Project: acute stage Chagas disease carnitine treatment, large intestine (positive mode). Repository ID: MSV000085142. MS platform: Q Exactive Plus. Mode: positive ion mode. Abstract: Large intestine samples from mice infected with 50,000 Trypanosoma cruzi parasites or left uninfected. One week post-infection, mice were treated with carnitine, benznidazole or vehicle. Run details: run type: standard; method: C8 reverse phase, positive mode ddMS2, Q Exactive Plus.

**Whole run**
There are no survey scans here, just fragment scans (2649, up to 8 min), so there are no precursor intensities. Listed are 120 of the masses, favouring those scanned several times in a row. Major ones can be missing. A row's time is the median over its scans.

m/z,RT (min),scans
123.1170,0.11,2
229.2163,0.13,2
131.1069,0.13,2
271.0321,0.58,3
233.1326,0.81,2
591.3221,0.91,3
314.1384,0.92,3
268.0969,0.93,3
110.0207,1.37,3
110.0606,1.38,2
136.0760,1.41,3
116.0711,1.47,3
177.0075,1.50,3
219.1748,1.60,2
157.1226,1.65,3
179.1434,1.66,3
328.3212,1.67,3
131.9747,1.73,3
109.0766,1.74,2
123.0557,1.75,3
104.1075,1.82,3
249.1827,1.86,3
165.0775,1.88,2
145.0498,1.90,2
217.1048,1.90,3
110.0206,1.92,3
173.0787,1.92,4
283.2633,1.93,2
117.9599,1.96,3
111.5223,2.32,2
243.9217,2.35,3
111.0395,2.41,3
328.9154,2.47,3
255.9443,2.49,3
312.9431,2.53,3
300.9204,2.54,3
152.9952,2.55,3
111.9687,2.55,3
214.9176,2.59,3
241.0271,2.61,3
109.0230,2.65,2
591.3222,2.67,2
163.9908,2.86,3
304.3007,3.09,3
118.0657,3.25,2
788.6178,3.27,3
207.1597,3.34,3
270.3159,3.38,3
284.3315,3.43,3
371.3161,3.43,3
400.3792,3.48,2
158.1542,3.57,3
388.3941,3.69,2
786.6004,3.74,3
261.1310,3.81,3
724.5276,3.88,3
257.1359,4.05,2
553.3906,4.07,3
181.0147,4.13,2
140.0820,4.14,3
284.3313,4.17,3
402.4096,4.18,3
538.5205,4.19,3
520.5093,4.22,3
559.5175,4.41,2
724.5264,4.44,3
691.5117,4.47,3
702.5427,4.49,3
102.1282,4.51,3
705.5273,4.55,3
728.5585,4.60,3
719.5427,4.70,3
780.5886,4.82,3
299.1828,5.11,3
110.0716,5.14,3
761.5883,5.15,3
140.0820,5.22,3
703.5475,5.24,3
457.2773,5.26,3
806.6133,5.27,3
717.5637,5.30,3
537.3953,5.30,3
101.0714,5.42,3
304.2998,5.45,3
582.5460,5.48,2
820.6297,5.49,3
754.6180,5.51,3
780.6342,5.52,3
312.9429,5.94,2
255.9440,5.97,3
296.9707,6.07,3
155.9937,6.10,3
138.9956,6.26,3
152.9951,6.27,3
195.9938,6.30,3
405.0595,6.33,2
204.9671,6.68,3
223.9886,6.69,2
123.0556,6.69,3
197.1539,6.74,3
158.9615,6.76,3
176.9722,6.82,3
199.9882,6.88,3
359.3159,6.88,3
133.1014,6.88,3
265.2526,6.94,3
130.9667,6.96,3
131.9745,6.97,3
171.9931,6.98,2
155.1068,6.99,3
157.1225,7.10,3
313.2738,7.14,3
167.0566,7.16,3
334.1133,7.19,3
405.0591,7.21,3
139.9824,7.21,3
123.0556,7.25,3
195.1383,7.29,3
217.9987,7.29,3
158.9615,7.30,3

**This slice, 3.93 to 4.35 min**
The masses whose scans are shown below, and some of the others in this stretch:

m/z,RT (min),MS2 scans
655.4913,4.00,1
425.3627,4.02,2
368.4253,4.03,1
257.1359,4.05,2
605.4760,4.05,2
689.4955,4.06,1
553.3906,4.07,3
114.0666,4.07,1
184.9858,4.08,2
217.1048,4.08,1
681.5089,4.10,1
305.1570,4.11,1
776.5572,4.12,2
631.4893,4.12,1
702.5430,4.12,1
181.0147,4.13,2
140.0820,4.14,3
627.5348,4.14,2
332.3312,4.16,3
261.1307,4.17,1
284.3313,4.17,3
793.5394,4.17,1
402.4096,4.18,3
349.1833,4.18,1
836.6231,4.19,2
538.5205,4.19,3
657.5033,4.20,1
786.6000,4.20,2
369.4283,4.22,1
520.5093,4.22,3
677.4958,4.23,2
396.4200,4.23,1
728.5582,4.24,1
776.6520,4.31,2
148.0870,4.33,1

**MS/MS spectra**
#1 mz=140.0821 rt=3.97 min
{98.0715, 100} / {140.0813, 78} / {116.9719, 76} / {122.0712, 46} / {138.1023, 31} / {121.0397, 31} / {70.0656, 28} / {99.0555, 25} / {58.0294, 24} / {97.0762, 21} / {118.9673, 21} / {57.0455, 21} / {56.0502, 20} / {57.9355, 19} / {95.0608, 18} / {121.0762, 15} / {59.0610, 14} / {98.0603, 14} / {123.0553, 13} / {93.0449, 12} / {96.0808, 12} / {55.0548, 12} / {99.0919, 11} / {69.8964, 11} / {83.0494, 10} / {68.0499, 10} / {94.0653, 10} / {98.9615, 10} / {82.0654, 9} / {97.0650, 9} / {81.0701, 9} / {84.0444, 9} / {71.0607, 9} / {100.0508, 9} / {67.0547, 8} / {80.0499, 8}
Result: Likely formula C6H9N3O ([M+H]+, ion C6H10N3O+).
Annotated peaks: 140.0813 = C6H10N3O+ (precursor) | 123.0553 = C6H7N2O+ loss of NH3 | 122.0712 = C6H8N3+ loss of H2O | 100.0508 = C3H6N3O+ loss of C3H4 | 99.0555 = C4H7N2O+ loss of C2H3N | 98.0715 = C4H8N3+ loss of C2H2O | 98.0603 = C5H8NO+ loss of CH2N2 | 97.0762 = C5H9N2+ loss of HNCO | 95.0608 = C5H7N2+ loss of CH3NO | 93.0449 = C5H5N2+ loss of CH5NO | 84.0444 = C4H6NO+ loss of C2H4N2 | 83.0494 = C5H7O+ loss of CH3N3 | 82.0654 = C5H8N+ loss of CH2N2O | 80.0499 = C5H6N+ loss of CH4N2O | 71.0607 = C3H7N2+ loss of C3H3NO | 70.0656 = C4H8N+ loss of C2H2N2O | 68.0499 = C4H6N+ loss of C2H4N2O | 67.0547 = C5H7+ loss of CH3N3O | 59.0610 = C2H7N2+ loss of C4H3NO | 58.0294 = C2H4NO+ loss of C4H6N2 | 57.0455 = C2H5N2+ loss of C4H5NO | 56.0502 = C3H6N+ loss of C3H4N2O | 55.0548 = C4H7+ loss of C2H3N3O

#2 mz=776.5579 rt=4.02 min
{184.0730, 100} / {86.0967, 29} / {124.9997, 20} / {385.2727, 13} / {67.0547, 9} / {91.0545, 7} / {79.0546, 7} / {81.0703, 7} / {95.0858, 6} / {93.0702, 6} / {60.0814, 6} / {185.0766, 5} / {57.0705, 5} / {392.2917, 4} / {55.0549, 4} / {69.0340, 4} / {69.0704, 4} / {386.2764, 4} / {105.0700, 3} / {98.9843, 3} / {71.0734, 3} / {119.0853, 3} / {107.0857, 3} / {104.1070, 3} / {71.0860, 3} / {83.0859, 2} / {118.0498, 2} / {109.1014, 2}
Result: Ion formula probably C45H79NO7P+. Class: Glycerophospholipids.
Annotated peaks: 392.2917 = C20H43NO4P+ | 184.0730 = C5H15NO4P+ | 124.9997 = C2H6O4P+ | 95.0858 = C7H11+ | 93.0702 = C7H9+ | 91.0545 = C7H7+ | 86.0967 = C5H12N+ | 81.0703 = C6H9+ | 79.0546 = C6H7+ | 69.0340 = C4H5O+ | 67.0547 = C5H7+ | 60.0814 = C3H10N+ | 57.0705 = C4H9+ | 55.0549 = C4H7+

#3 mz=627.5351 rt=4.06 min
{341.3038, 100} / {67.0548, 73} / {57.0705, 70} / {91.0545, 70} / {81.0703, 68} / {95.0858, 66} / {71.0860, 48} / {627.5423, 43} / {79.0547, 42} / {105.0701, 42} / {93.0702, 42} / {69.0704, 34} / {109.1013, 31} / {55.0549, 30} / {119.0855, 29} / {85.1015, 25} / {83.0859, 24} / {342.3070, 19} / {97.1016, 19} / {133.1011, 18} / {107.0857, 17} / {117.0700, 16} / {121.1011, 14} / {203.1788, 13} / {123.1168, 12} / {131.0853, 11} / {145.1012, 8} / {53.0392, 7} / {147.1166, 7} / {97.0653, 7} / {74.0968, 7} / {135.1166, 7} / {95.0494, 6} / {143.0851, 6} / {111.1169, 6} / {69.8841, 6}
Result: Ion formula probably C41H71O4+.
Annotated peaks: 627.5423 = C41H71O4+ (precursor) | 203.1788 = C15H23+ | 147.1166 = C11H15+ | 145.1012 = C11H13+ | 143.0851 = C11H11+ | 135.1166 = C10H15+ | 133.1011 = C10H13+ | 131.0853 = C10H11+ | 123.1168 = C9H15+ | 121.1011 = C9H13+ | 119.0855 = C9H11+ | 117.0700 = C9H9+ | 111.1169 = C8H15+ | 109.1013 = C8H13+ | 107.0857 = C8H11+ | 105.0701 = C8H9+ | 97.1016 = C7H13+ | 97.0653 = C6H9O+ | 95.0858 = C7H11+ | 95.0494 = C6H7O+ | 93.0702 = C7H9+ | 91.0545 = C7H7+ | 85.1015 = C6H13+ | 83.0859 = C6H11+ | 81.0703 = C6H9+ | 79.0547 = C6H7+ | 71.0860 = C5H11+ | 69.0704 = C5H9+ | 67.0548 = C5H7+ | 57.0705 = C4H9+ | 55.0549 = C4H7+ | 53.0392 = C4H5+

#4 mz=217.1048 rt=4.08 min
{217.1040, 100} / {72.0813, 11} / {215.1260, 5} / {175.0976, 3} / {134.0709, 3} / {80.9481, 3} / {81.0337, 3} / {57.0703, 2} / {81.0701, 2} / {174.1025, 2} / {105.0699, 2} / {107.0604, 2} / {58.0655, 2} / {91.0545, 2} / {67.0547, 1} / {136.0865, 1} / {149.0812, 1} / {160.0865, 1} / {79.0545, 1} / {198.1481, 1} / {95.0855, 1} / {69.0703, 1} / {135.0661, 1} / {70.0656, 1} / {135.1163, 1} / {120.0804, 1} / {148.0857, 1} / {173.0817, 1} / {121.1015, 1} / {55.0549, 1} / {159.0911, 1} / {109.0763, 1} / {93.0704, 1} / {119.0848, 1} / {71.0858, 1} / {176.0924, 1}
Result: Ion formula probably C8H18NaO5+. This spectrum alone may not be enough to confirm it.

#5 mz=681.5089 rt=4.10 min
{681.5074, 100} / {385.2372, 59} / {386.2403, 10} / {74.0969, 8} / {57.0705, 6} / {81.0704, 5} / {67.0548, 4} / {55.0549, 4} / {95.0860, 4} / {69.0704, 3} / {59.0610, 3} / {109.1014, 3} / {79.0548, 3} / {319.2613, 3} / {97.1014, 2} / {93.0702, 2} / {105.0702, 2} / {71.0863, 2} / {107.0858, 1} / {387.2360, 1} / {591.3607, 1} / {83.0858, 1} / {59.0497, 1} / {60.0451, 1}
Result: Ion formula probably C43H69O6+.
Annotated peaks: 681.5074 = C43H69O6+ (precursor) | 385.2372 = C24H33O4+ | 109.1014 = C8H13+ | 95.0860 = C7H11+ | 81.0704 = C6H9+ | 79.0548 = C6H7+ | 69.0704 = C5H9+ | 67.0548 = C5H7+ | 57.0705 = C4H9+ | 55.0549 = C4H7+

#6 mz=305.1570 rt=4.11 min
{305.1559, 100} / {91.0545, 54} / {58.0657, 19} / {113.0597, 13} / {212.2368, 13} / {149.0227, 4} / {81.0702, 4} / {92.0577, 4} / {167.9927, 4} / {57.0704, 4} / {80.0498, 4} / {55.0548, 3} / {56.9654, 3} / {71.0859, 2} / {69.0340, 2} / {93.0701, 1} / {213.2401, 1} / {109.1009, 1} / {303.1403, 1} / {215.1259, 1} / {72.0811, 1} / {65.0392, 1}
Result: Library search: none. No formula scored well. By mass alone: 113.0597 C6H9O2+, 91.0545 C7H7+, 81.0702 C6H9+, 80.0498 C5H6N+, 58.0657 C3H8N+, 57.0704 C4H9+, 55.0548 C4H7+. Possible markers: 91.0545 (benzyl or tropylium).

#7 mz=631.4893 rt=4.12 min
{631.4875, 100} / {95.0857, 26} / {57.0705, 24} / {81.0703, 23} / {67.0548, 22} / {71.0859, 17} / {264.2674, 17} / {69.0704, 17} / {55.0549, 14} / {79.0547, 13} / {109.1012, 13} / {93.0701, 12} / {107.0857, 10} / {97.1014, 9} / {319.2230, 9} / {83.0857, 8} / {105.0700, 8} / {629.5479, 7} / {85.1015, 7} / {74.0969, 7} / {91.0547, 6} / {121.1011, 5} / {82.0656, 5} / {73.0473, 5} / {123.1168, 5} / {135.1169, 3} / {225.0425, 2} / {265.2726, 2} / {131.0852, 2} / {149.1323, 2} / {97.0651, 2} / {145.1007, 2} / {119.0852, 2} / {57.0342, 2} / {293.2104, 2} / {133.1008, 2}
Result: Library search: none. Candidate ion formulas, none certain: C34H67N2O8+, score 0.59. If C34H67N2O8+: assigned ions: 319.2230 C15H31N2O5+, 293.2104 C18H29O3+, 149.1323 C11H17+, 145.1007 C11H13+, 135.1169 C10H15+, 133.1008 C10H13+, 131.0852 C10H11+, 123.1168 C9H15+, 121.1011 C9H13+, 119.0852 C9H11+, 109.1012 C8H13+, 107.0857 C8H11+, 105.0700 C8H9+, 97.1014 C7H13+, 97.0651 C6H9O+, 95.0857 C7H11+, 93.0701 C7H9+, 91.0547 C7H7+, 85.1015 C6H13+, 83.0857 C6H11+, 82.0656 C5H8N+, 81.0703 C6H9+, 79.0547 C6H7+, 74.0969 C4H12N+, 71.0859 C5H11+, 69.0704 C5H9+, 67.0548 C5H7+, 57.0705 C4H9+, 57.0342 C3H5O+, 55.0549 C4H7+.

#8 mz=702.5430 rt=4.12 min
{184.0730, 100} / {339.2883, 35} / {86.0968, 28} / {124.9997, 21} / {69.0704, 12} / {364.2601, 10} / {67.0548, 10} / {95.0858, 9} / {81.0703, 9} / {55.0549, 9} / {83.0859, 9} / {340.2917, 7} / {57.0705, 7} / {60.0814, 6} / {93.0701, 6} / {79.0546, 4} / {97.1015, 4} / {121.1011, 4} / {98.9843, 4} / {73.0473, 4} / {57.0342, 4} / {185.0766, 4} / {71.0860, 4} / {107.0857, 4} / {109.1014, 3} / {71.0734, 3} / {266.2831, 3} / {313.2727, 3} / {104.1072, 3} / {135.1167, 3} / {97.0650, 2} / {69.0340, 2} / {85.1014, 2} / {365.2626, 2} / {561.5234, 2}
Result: The ion is C39H77NO7P+. Class: Glycerophospholipids.
Annotated peaks: 364.2601 = C18H39NO4P+ | 184.0730 = C5H15NO4P+ | 124.9997 = C2H6O4P+ | 97.1015 = C7H13+ | 95.0858 = C7H11+ | 93.0701 = C7H9+ | 86.0968 = C5H12N+ | 83.0859 = C6H11+ | 81.0703 = C6H9+ | 79.0546 = C6H7+ | 69.0704 = C5H9+ | 67.0548 = C5H7+ | 60.0814 = C3H10N+ | 57.0705 = C4H9+ | 55.0549 = C4H7+

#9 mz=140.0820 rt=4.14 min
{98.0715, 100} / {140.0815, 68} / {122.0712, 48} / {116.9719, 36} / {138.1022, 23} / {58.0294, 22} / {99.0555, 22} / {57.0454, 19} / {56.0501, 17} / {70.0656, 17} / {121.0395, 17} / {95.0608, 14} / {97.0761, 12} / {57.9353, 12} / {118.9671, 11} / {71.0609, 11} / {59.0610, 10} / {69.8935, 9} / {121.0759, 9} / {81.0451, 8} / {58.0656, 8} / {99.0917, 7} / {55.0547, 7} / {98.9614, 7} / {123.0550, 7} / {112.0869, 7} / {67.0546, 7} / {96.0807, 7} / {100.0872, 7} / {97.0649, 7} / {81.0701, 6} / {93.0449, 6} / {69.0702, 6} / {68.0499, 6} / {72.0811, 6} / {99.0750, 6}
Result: Likely formula C6H9N3O ([M+H]+, ion C6H10N3O+).
Annotated peaks: 140.0815 = C6H10N3O+ (precursor) | 123.0550 = C6H7N2O+ loss of NH3 | 122.0712 = C6H8N3+ loss of H2O | 112.0869 = C5H10N3+ loss of CO | 99.0555 = C4H7N2O+ loss of C2H3N | 98.0715 = C4H8N3+ loss of C2H2O | 97.0761 = C5H9N2+ loss of HNCO | 95.0608 = C5H7N2+ loss of CH3NO | 93.0449 = C5H5N2+ loss of CH5NO | 81.0451 = C4H5N2+ loss of C2H5NO | 72.0811 = C4H10N+ loss of C2N2O | 71.0609 = C3H7N2+ loss of C3H3NO | 70.0656 = C4H8N+ loss of C2H2N2O | 69.0702 = C5H9+ loss of CHN3O | 68.0499 = C4H6N+ loss of C2H4N2O | 67.0546 = C5H7+ loss of CH3N3O | 59.0610 = C2H7N2+ loss of C4H3NO | 58.0656 = C3H8N+ loss of C3H2N2O | 58.0294 = C2H4NO+ loss of C4H6N2 | 57.0454 = C2H5N2+ loss of C4H5NO | 56.0501 = C3H6N+ loss of C3H4N2O | 55.0547 = C4H7+ loss of C2H3N3O

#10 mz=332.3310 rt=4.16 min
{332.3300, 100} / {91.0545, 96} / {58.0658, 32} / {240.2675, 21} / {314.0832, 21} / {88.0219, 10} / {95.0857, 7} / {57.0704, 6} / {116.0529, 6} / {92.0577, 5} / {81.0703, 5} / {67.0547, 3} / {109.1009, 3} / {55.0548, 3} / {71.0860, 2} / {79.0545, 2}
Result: Likely Benzyl-dimethyl-tetradecylammonium, CCCCCCCCCCCCCC[N+](C)(C)Cc1ccccc1 or a close isomer (C23H42N, [M]+). Class: Benzene and substituted derivatives.
Annotated peaks: 332.3300 = C23H42N+ (precursor) | 95.0857 = C7H11+ | 91.0545 = C7H7+ | 81.0703 = C6H9+ | 58.0658 = C3H8N+ | 57.0704 = C4H9+

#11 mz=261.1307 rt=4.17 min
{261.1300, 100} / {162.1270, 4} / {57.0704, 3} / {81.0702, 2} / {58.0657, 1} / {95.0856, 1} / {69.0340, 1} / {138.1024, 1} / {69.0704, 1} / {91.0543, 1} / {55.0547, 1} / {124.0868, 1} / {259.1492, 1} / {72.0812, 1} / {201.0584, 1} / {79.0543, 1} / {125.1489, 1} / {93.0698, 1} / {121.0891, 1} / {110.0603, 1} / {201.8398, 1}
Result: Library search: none. No formula scored well. By mass alone: 138.1024 C7H12N3+, 124.0868 C6H10N3+, 110.0603 C6H8NO+, 95.0856 C7H11+, 93.0698 C7H9+, 91.0543 C7H7+, 81.0702 C6H9+, 79.0543 C6H7+, 72.0812 C4H10N+, 69.0704 C5H9+, 69.0340 C4H5O+, 58.0657 C3H8N+, 57.0704 C4H9+, 55.0547 C4H7+. Possible markers: 91.0543 (benzyl or tropylium).

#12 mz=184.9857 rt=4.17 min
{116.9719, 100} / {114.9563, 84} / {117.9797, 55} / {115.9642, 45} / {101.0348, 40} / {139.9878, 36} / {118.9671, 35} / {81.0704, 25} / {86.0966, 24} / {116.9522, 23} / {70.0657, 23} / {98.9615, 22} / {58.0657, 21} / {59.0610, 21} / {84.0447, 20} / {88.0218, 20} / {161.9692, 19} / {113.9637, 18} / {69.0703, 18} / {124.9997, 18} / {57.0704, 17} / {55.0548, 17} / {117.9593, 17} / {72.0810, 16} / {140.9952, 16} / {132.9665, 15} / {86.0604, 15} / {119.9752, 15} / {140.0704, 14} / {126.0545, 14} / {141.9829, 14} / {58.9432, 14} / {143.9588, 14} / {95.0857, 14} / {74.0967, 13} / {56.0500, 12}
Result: Reads as inorganic or metal-containing ion. A better scan would help confirm this.

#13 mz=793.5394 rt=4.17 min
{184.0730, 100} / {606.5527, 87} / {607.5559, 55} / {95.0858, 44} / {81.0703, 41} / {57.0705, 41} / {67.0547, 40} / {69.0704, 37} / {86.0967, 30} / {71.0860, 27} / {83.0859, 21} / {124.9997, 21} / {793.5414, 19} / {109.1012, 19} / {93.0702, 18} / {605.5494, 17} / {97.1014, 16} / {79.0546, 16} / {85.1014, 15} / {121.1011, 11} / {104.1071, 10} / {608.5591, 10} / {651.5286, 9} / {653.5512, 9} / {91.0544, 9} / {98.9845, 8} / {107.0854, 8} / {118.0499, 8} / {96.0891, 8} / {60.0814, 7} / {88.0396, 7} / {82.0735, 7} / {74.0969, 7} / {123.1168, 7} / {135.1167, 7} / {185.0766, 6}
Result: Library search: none. No formula scored well. By mass alone: 135.1167 C10H15+, 123.1168 C9H15+, 121.1011 C9H13+, 118.0499 C4H8NO3+, 109.1012 C8H13+, 107.0854 C8H11+, 104.1071 C5H14NO+, 97.1014 C7H13+, 95.0858 C7H11+, 93.0702 C7H9+, 91.0544 C7H7+, 88.0396 C3H6NO2+, 86.0967 C5H12N+, 85.1014 C6H13+, 83.0859 C6H11+, 81.0703 C6H9+, 79.0546 C6H7+, 74.0969 C4H12N+, 71.0860 C5H11+, 69.0704 C5H9+, 67.0547 C5H7+, 60.0814 C3H10N+, 57.0705 C4H9+.

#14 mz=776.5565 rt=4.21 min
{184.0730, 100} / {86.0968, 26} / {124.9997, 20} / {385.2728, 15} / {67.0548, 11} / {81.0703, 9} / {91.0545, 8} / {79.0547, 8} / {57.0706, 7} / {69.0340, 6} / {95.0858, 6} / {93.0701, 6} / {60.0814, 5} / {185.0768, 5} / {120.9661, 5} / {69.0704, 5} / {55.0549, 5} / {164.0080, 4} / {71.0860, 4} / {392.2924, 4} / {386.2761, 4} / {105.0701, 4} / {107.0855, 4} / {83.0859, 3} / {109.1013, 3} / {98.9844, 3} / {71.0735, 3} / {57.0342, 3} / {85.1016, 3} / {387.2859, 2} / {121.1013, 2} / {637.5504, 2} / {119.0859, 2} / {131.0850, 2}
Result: Ion formula probably C45H79NO7P+. Class: Glycerophospholipids.
Annotated peaks: 392.2924 = C20H43NO4P+ | 184.0730 = C5H15NO4P+ | 124.9997 = C2H6O4P+ | 95.0858 = C7H11+ | 93.0701 = C7H9+ | 91.0545 = C7H7+ | 86.0968 = C5H12N+ | 81.0703 = C6H9+ | 79.0547 = C6H7+ | 71.0860 = C5H11+ | 69.0704 = C5H9+ | 69.0340 = C4H5O+ | 67.0548 = C5H7+ | 60.0814 = C3H10N+ | 57.0706 = C4H9+ | 55.0549 = C4H7+

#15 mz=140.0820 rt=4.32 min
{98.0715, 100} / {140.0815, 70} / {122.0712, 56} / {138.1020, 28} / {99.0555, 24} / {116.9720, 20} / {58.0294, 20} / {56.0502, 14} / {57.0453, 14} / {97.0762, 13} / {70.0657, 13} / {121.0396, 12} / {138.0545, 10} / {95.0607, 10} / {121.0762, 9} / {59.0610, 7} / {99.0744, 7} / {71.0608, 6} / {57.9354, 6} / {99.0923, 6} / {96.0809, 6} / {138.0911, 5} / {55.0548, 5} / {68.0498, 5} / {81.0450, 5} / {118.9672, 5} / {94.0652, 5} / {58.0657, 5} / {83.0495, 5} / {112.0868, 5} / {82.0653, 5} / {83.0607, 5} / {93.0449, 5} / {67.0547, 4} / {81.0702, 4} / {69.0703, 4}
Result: Likely formula C6H9N3O ([M+H]+, ion C6H10N3O+).
Annotated peaks: 140.0815 = C6H10N3O+ (precursor) | 122.0712 = C6H8N3+ loss of H2O | 112.0868 = C5H10N3+ loss of CO | 99.0555 = C4H7N2O+ loss of C2H3N | 98.0715 = C4H8N3+ loss of C2H2O | 97.0762 = C5H9N2+ loss of HNCO | 95.0607 = C5H7N2+ loss of CH3NO | 93.0449 = C5H5N2+ loss of CH5NO | 83.0607 = C4H7N2+ loss of C2H3NO | 83.0495 = C5H7O+ loss of CH3N3 | 82.0653 = C5H8N+ loss of CH2N2O | 81.0450 = C4H5N2+ loss of C2H5NO | 71.0608 = C3H7N2+ loss of C3H3NO | 70.0657 = C4H8N+ loss of C2H2N2O | 69.0703 = C5H9+ loss of CHN3O | 68.0498 = C4H6N+ loss of C2H4N2O | 67.0547 = C5H7+ loss of CH3N3O | 59.0610 = C2H7N2+ loss of C4H3NO | 58.0657 = C3H8N+ loss of C3H2N2O | 58.0294 = C2H4NO+ loss of C4H6N2 | 57.0453 = C2H5N2+ loss of C4H5NO | 56.0502 = C3H6N+ loss of C3H4N2O | 55.0548 = C4H7+ loss of C2H3N3O

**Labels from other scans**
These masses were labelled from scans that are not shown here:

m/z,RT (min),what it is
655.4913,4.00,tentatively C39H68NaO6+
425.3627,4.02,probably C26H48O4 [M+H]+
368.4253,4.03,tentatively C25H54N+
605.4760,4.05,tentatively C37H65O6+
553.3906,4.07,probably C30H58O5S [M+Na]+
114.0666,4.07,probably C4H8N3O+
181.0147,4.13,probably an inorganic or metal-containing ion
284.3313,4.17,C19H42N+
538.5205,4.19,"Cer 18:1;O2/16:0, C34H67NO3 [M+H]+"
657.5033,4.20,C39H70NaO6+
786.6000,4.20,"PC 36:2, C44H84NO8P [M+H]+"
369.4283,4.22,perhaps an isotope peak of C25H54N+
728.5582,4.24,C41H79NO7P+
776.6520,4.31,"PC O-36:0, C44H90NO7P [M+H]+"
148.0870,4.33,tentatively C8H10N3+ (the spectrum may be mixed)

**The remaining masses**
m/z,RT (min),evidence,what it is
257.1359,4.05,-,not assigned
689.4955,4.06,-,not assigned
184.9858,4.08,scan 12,probably an inorganic or metal-containing ion
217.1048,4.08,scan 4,tentatively C8H18NaO5+
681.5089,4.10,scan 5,tentatively C43H69O6+
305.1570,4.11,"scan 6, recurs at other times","not assigned (perhaps background, or a peak's tail)"
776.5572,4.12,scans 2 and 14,tentatively C45H79NO7P+
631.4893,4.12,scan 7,not assigned
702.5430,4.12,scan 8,C39H77NO7P+
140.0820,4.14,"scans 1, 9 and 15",probably C6H9N3O [M+H]+
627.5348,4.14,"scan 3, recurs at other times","tentatively C41H71O4+ (perhaps background, or a peak's tail)"
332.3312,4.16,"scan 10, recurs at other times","likely Benzyl-dimethyl-tetradecylammonium or an isomer, C23H42N [M]+, usually a lab contaminant (perhaps background, or a peak's tail)"
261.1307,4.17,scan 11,not assigned
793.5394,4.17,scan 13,not assigned
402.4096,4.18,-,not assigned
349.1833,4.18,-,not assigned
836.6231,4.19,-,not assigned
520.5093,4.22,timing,probably [M+H-H2O]+ of the molecule that gives 538.5205 (Cer 18:1;O2/16:0)
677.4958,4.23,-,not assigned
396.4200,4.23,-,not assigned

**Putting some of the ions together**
- At 4.19 min, 2 masses probably come from one molecule, Cer 18:1;O2/16:0 (C34H67NO3): 538.5205 [M+H]+ and 520.5093 [M+H-H2O]+.